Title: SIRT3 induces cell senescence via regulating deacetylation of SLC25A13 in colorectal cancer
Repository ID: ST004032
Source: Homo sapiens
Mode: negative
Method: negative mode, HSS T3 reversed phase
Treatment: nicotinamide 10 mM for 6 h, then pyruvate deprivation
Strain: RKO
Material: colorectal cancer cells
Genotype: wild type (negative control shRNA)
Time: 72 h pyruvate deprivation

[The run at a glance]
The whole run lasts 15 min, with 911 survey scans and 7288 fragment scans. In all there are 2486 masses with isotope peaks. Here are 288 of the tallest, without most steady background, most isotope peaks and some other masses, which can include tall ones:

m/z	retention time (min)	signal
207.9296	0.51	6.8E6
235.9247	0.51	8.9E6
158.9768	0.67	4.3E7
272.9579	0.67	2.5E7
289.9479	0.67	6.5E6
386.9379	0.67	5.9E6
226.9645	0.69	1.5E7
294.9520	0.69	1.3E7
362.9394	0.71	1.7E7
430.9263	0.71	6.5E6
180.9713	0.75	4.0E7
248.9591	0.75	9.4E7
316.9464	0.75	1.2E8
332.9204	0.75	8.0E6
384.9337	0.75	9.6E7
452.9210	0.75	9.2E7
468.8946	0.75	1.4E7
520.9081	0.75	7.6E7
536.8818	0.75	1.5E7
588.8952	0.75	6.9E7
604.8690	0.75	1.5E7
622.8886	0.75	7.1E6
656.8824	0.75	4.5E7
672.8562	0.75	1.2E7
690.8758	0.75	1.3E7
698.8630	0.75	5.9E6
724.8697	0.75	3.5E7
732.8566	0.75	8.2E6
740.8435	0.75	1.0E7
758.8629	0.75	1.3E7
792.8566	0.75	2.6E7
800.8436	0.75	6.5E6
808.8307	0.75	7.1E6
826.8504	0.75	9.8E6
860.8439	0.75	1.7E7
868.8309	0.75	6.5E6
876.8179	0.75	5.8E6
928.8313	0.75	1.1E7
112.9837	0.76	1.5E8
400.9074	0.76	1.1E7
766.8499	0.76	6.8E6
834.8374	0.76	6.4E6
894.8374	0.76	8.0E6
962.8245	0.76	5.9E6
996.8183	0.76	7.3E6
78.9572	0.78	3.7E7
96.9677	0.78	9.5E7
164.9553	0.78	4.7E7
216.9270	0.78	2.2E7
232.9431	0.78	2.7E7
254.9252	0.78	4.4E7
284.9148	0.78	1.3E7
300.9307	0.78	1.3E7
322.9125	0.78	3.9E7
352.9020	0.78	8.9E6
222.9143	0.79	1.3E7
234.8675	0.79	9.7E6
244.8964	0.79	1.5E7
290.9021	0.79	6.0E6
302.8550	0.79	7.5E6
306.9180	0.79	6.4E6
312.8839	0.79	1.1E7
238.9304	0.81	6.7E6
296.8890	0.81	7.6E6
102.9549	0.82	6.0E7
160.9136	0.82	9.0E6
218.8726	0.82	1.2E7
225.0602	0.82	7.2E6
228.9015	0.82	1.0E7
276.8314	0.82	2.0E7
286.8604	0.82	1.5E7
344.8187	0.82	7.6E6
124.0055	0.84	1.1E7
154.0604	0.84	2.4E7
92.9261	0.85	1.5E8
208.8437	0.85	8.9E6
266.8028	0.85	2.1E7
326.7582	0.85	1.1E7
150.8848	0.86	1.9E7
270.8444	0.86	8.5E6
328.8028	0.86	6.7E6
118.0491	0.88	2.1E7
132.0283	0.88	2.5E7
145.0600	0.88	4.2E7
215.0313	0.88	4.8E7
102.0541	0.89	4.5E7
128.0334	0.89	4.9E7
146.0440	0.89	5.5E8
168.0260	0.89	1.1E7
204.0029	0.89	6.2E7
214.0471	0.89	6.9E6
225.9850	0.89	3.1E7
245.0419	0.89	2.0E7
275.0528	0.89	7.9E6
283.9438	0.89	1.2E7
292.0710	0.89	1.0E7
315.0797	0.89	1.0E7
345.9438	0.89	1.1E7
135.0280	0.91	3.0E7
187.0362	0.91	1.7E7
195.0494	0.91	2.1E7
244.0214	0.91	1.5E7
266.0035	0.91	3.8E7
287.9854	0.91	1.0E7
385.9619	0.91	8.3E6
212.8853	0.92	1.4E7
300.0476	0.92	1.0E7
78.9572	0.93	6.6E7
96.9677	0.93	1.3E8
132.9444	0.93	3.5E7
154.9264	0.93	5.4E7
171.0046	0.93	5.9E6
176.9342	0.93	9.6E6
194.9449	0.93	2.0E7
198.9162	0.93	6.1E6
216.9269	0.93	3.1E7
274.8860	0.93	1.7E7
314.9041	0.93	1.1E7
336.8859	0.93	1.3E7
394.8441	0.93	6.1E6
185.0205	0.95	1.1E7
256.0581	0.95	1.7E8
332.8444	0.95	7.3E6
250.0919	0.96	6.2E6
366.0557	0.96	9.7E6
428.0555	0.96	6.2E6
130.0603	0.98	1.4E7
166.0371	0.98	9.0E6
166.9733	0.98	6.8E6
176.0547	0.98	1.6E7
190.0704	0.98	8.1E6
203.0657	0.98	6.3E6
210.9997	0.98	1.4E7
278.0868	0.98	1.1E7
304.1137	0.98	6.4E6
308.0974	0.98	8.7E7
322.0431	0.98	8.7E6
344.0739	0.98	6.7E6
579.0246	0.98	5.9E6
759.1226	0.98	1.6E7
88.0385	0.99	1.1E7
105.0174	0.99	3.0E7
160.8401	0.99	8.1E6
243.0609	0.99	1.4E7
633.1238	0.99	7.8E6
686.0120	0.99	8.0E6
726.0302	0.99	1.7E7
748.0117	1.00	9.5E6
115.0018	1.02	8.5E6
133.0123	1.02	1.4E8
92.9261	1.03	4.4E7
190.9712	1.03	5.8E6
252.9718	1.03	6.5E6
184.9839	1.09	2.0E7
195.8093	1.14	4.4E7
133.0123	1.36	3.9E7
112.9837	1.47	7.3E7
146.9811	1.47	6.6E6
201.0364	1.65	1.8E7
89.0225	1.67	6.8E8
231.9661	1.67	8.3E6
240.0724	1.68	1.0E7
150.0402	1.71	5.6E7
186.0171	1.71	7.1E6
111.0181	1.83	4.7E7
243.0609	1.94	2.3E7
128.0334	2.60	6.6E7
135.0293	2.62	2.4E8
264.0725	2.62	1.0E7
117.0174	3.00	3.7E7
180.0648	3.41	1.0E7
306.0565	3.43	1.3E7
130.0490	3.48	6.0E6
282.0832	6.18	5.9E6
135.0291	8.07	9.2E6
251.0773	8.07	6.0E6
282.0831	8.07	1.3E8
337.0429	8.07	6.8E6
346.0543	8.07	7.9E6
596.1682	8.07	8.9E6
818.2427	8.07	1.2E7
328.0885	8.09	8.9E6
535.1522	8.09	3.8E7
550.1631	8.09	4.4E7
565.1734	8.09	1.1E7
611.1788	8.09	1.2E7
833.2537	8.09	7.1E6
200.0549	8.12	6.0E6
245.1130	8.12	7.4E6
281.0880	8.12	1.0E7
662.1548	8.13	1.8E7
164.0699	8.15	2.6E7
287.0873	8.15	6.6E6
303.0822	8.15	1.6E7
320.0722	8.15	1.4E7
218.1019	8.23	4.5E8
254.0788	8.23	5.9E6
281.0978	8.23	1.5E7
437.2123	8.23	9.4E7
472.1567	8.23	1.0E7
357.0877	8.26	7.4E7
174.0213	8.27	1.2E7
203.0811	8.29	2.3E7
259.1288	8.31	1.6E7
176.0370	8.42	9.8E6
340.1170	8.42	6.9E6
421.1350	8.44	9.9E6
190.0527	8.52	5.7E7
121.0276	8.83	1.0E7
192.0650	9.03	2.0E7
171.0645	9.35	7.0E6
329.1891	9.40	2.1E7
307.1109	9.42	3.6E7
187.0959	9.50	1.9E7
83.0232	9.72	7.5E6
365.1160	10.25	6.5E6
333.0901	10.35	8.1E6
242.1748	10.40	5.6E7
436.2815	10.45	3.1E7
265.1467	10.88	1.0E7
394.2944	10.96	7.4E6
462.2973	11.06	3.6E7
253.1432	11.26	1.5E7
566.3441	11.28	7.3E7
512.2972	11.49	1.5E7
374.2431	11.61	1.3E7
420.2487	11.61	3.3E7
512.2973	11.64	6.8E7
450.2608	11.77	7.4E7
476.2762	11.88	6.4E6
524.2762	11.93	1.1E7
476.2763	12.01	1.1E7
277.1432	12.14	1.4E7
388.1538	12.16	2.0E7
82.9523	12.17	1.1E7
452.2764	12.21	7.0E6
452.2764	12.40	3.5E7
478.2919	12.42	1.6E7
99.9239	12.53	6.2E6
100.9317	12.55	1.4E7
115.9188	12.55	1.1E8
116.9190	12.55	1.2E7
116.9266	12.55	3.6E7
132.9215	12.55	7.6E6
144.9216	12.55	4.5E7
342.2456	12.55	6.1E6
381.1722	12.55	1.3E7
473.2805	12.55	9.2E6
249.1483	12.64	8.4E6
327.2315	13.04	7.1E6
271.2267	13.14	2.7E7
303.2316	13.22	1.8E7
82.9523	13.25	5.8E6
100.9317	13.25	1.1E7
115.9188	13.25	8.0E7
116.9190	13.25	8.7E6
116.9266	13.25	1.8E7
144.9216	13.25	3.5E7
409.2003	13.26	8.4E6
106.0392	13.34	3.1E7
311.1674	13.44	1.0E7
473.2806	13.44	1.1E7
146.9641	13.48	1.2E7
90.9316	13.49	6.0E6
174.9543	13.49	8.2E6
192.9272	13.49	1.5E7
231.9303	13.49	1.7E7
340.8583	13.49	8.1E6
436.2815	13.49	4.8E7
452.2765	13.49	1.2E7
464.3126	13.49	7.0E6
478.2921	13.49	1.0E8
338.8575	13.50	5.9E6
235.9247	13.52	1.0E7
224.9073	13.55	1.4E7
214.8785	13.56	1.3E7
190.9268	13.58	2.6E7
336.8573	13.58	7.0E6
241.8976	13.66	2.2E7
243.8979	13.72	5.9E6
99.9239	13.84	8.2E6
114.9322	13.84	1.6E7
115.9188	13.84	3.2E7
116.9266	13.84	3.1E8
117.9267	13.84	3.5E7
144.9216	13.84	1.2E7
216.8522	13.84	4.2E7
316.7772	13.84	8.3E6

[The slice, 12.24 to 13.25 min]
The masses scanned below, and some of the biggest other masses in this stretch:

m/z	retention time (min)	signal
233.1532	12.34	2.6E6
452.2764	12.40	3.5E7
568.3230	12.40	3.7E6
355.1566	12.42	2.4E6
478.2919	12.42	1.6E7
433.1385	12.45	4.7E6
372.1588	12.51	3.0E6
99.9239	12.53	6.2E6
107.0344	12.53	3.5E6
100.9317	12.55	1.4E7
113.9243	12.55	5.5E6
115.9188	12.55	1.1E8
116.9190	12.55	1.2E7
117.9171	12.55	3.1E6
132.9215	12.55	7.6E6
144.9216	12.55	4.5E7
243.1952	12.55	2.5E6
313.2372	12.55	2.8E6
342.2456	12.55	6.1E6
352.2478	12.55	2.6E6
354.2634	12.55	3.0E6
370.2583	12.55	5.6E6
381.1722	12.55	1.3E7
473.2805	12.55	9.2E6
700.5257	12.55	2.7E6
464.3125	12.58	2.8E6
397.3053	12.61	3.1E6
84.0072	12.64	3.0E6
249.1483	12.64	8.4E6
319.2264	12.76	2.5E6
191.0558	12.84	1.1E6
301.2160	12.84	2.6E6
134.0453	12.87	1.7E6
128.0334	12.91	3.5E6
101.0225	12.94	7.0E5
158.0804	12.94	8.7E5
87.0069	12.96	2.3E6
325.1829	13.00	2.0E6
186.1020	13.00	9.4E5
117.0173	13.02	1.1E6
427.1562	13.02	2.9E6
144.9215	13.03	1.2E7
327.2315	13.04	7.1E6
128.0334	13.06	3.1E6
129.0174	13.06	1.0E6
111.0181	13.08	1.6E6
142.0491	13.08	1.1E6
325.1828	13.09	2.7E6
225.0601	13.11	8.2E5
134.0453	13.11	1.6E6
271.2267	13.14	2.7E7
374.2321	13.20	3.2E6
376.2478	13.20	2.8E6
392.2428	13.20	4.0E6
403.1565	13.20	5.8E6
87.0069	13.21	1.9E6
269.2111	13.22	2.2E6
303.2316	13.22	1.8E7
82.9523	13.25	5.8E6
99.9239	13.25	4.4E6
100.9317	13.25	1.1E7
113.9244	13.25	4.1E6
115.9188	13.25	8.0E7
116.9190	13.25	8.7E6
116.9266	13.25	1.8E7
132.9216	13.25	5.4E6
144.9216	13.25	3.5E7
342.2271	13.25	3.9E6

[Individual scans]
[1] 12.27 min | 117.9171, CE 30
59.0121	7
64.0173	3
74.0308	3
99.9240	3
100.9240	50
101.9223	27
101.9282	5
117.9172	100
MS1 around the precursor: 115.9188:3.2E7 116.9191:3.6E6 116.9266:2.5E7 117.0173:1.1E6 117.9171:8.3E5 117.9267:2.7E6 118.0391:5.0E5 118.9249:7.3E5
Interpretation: Likely inorganic or metal-containing ion. The spectrum may be mixed.

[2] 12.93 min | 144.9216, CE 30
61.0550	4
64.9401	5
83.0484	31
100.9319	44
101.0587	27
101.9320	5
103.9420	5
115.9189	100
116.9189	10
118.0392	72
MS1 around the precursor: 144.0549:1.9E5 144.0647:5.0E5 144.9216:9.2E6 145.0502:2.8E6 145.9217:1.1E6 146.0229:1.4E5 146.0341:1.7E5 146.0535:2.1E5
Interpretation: Likely inorganic or metal-containing ion. A better scan would help confirm this.

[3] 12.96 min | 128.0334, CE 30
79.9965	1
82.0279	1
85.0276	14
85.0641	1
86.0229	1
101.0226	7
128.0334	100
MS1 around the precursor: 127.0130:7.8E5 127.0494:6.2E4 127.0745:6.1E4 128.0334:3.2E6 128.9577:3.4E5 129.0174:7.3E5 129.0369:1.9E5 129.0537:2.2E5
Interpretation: Precursor loses HCN to 101.0226, HNCO to 85.0276. Formula: undetermined. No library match.

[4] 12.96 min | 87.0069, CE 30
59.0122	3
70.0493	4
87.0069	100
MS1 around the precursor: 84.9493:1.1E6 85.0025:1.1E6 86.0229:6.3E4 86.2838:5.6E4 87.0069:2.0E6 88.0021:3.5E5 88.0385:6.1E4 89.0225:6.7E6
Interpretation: Likely inorganic or metal-containing ion. A better scan would help confirm this.

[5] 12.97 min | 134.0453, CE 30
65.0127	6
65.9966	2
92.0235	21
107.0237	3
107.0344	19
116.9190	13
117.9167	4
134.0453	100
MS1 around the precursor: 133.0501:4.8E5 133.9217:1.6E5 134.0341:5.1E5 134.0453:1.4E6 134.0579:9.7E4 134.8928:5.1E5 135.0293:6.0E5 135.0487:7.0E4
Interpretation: Precursor loses HCN to 107.0344. Formula: undetermined. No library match.

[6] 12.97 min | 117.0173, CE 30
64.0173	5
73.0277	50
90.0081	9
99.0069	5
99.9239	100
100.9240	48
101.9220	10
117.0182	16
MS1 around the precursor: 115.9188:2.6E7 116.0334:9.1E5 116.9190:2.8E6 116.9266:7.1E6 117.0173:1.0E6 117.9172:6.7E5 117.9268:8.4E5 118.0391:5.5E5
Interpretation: Likely inorganic or metal-containing ion. The spectrum may be mixed.

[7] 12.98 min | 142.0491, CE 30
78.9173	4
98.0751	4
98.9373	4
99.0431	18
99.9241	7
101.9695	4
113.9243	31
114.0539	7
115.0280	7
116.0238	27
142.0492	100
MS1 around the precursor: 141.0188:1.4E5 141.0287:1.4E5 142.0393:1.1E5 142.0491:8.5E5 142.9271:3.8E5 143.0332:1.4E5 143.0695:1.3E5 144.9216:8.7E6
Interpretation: Precursor loses CO to 114.0539, HNCO to 99.0431. Formula: undetermined. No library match.

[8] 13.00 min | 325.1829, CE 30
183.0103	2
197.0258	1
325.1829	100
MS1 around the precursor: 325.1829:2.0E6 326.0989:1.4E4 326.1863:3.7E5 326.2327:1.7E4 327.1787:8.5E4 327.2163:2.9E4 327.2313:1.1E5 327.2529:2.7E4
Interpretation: [M-H]- of C18H30O3S; a weak lead is 4-dodecan-3-ylbenzenesulfonic acid, CCCCCCCCCC(CC)c1ccc(S(=O)(=O)O)cc1 or something close to it.
Structure candidates for C18H30O3S [M-H]-, most likely first: 4-dodecan-3-ylbenzenesulfonic acid, CCCCCCCCCC(CC)c1ccc(S(=O)(=O)O)cc1 (11%) | 4-dodecan-4-ylbenzenesulfonic acid, CCCCCCCCC(CCC)c1ccc(S(=O)(=O)O)cc1 (7%) | 4-dodecan-5-ylbenzenesulfonic acid, CCCCCCCC(CCCC)c1ccc(S(=O)(=O)O)cc1 (6%) | 4-dodecan-6-ylbenzenesulfonic acid, CCCCCCC(CCCCC)c1ccc(S(=O)(=O)O)cc1 (4%) | something else (72%)
Peak formulas, by exact mass: 183.0103 C8H7O3S- (C10H22 lost) | 197.0258 C9H9O3S- (C9H20 lost) | 325.1829 C18H29O3S- precursor

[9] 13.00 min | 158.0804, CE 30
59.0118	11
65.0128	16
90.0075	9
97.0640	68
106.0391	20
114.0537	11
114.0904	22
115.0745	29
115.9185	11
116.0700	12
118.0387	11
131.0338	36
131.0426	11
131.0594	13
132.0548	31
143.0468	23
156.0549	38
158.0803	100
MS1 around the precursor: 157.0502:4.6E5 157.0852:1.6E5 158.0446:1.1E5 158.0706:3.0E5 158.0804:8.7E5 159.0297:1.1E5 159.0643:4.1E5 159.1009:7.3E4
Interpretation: Precursor loses C2H2O to 116.0700, HNCO to 115.0745, CO2 to 114.0904. Formula: undetermined. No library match.

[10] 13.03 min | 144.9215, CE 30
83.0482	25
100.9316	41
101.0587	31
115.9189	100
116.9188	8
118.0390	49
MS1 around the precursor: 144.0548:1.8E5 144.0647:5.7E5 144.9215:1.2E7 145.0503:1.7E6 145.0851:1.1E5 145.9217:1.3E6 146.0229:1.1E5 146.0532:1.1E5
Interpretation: Likely inorganic or metal-containing ion. A better scan would help confirm this.

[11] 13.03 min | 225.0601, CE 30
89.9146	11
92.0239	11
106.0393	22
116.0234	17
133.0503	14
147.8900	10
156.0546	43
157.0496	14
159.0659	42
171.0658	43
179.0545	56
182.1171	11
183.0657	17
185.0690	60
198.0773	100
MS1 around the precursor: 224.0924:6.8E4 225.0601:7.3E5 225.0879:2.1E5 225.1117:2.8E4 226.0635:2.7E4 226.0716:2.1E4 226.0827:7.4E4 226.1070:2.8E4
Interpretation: Precursor loses CH2O2 to 179.0545. Formula: undetermined. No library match.

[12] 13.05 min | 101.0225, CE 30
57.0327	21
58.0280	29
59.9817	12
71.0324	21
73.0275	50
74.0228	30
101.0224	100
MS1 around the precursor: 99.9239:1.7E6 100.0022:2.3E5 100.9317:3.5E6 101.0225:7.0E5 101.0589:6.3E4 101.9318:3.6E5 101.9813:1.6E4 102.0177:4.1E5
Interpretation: Precursor loses CO to 73.0275, CO2 to 57.0327. Formula: undetermined. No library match. The spectrum may be mixed.

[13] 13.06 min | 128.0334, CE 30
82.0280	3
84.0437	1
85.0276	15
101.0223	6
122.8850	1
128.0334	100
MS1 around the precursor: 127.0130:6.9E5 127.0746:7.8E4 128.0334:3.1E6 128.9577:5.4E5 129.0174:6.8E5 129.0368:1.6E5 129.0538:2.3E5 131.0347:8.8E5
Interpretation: Precursor loses HCN to 101.0223, HNCO to 85.0276, CH2O2 to 82.0280. Formula: undetermined. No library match.

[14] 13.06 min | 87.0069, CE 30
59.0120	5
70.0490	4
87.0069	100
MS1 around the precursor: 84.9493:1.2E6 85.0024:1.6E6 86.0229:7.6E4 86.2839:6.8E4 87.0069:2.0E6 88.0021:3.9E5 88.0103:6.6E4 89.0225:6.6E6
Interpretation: Likely inorganic or metal-containing ion. A better scan would help confirm this.

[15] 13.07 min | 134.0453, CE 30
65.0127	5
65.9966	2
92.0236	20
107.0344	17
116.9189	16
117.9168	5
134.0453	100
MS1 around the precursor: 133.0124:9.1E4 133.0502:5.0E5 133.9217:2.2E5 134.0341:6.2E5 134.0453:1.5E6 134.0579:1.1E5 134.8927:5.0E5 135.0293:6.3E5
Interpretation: Composition C4H8NO4-; not identified further. May be an in-source fragment.

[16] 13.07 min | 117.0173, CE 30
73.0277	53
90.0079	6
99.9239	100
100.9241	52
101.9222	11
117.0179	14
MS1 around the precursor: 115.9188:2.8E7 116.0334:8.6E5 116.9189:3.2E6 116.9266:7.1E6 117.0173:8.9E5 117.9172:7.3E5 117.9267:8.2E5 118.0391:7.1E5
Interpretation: Likely inorganic or metal-containing ion. The spectrum may be mixed.

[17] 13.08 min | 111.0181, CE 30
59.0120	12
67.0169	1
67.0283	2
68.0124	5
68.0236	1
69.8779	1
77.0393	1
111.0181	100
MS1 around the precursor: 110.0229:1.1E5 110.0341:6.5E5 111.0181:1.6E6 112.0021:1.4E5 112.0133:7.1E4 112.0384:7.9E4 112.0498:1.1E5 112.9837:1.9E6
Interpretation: Precursor loses HNCO to 68.0124, CO2 to 67.0283. Formula: undetermined. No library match.

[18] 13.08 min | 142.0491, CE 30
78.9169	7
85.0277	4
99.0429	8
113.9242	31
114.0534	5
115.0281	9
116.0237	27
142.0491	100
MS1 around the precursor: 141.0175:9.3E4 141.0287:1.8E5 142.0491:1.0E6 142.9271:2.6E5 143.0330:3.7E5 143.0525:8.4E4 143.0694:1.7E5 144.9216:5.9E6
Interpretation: Precursor loses CO to 114.0534, HNCO to 99.0429. Formula: undetermined. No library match.

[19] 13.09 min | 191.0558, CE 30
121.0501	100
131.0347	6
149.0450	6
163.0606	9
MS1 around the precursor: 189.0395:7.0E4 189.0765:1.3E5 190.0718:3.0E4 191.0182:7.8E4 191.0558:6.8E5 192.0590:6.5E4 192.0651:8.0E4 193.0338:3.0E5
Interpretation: Ion formula probably C7H11O6-. Another ion of the same compound would help confirm this.
Peak formulas, by exact mass: 121.0501 C4H9O4- (C3H2O2 lost) | 131.0347 C5H7O4- (C2H4O2 lost) | 149.0450 C5H9O5- (C2H2O lost) | 163.0606 C6H11O5- (CO lost)

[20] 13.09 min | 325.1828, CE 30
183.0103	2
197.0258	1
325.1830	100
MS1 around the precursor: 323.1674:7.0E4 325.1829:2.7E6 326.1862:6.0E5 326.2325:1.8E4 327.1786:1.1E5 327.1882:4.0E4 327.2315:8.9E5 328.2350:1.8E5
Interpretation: [M-H]- of C18H30O3S; a weak lead is 4-dodecan-3-ylbenzenesulfonic acid, CCCCCCCCCC(CC)c1ccc(S(=O)(=O)O)cc1 or something close to it.
Structure candidates for C18H30O3S [M-H]-, most likely first: 4-dodecan-3-ylbenzenesulfonic acid, CCCCCCCCCC(CC)c1ccc(S(=O)(=O)O)cc1 (11%) | 4-dodecan-4-ylbenzenesulfonic acid, CCCCCCCCC(CCC)c1ccc(S(=O)(=O)O)cc1 (7%) | 4-dodecan-5-ylbenzenesulfonic acid, CCCCCCCC(CCCC)c1ccc(S(=O)(=O)O)cc1 (6%) | 4-dodecan-6-ylbenzenesulfonic acid, CCCCCCC(CCCCC)c1ccc(S(=O)(=O)O)cc1 (4%) | something else (72%)
Peak formulas, by exact mass: 183.0103 C8H7O3S- (C10H22 lost) | 197.0258 C9H9O3S- (C9H20 lost) | 325.1830 C18H29O3S- precursor

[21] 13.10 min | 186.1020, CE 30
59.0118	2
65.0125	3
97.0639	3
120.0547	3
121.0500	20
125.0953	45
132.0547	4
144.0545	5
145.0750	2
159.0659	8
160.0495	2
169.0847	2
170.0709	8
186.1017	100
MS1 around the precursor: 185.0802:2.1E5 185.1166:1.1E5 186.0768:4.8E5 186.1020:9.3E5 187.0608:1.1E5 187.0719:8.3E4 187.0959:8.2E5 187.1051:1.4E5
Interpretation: Precursor loses C3H6 to 144.0545. Formula: undetermined. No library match.

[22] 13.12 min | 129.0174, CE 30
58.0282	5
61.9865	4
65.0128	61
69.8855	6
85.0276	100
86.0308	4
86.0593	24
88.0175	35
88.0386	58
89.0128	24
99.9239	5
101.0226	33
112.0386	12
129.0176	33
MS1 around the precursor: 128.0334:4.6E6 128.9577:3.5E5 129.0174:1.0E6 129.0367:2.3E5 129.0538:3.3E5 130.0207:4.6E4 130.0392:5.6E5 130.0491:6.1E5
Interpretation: Precursor loses CO to 101.0226, CO2 to 85.0276. Formula: undetermined. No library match. The spectrum may be mixed.

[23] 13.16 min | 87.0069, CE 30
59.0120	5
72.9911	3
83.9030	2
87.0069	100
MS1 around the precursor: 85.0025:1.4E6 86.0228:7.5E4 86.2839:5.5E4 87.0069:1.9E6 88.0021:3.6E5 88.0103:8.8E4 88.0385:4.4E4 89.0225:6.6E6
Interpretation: Likely inorganic or metal-containing ion. A better scan would help confirm this.

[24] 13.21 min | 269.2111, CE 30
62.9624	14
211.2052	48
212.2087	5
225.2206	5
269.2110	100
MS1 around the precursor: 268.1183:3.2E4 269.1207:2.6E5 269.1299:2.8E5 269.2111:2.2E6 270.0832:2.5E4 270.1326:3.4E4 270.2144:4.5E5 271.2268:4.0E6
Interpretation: Composition C16H29O3-; not identified further.
Peak formulas, by exact mass: 211.2052 C14H27O- (C2H2O2 lost) | 225.2206 C15H29O- (CO2 lost) | 269.2110 C16H29O3- precursor

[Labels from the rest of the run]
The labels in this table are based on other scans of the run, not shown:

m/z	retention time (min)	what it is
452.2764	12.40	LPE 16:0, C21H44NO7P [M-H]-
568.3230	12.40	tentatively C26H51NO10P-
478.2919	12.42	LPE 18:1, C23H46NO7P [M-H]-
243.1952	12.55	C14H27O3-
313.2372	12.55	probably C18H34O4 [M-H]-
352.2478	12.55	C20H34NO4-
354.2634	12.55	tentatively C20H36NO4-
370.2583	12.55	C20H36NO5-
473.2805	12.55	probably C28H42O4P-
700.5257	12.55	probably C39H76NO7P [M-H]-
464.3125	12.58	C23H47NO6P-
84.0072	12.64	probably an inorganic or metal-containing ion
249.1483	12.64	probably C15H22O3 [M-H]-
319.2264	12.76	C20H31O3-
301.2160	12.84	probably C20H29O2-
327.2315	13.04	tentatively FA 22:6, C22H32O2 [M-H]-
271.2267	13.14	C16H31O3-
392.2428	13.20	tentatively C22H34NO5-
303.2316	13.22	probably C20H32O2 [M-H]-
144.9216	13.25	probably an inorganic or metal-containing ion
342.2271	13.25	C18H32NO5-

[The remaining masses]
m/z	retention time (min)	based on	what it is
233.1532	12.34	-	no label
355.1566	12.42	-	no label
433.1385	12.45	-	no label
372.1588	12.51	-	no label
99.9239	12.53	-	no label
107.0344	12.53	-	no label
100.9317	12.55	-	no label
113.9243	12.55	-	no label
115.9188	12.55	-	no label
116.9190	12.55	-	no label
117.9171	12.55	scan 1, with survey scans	probably an isotope peak of 115.9188
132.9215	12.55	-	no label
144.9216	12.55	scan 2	probably an inorganic or metal-containing ion
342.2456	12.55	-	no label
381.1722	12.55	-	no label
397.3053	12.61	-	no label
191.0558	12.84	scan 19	tentatively C7H11O6-
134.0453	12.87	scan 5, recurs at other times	no label (perhaps background, or a peak's tail)
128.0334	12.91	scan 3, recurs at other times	no label (perhaps background, or a peak's tail)
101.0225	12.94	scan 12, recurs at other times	no label (perhaps background, or a peak's tail)
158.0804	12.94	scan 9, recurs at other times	no label (perhaps background, or a peak's tail)
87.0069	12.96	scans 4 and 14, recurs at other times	probably an inorganic or metal-containing ion (perhaps background, or a peak's tail)
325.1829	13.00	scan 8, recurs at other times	tentatively 4-dodecan-3-ylbenzenesulfonic acid or an isomer, C18H30O3S [M-H]-, usually a lab contaminant (perhaps background, or a peak's tail)
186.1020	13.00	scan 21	no label
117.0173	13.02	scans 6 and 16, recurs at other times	probably an inorganic or metal-containing ion (perhaps background, or a peak's tail)
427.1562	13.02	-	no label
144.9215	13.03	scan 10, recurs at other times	probably an inorganic or metal-containing ion (perhaps background, or a peak's tail)
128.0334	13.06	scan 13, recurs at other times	no label (perhaps background, or a peak's tail)
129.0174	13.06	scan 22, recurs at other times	no label (perhaps background, or a peak's tail)
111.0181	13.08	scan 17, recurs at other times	no label (perhaps background, or a peak's tail)
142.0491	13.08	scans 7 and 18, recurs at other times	no label (perhaps background, or a peak's tail)
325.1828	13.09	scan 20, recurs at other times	tentatively 4-dodecan-3-ylbenzenesulfonic acid or an isomer, C18H30O3S [M-H]-, usually a lab contaminant (perhaps background, or a peak's tail)
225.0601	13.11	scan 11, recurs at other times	no label (perhaps background, or a peak's tail)
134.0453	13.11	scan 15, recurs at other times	probably C4H8NO4- (perhaps background, or a peak's tail)
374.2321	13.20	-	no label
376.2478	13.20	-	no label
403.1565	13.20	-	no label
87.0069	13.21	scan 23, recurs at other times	probably an inorganic or metal-containing ion (perhaps background, or a peak's tail)
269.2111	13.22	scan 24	C16H29O3-
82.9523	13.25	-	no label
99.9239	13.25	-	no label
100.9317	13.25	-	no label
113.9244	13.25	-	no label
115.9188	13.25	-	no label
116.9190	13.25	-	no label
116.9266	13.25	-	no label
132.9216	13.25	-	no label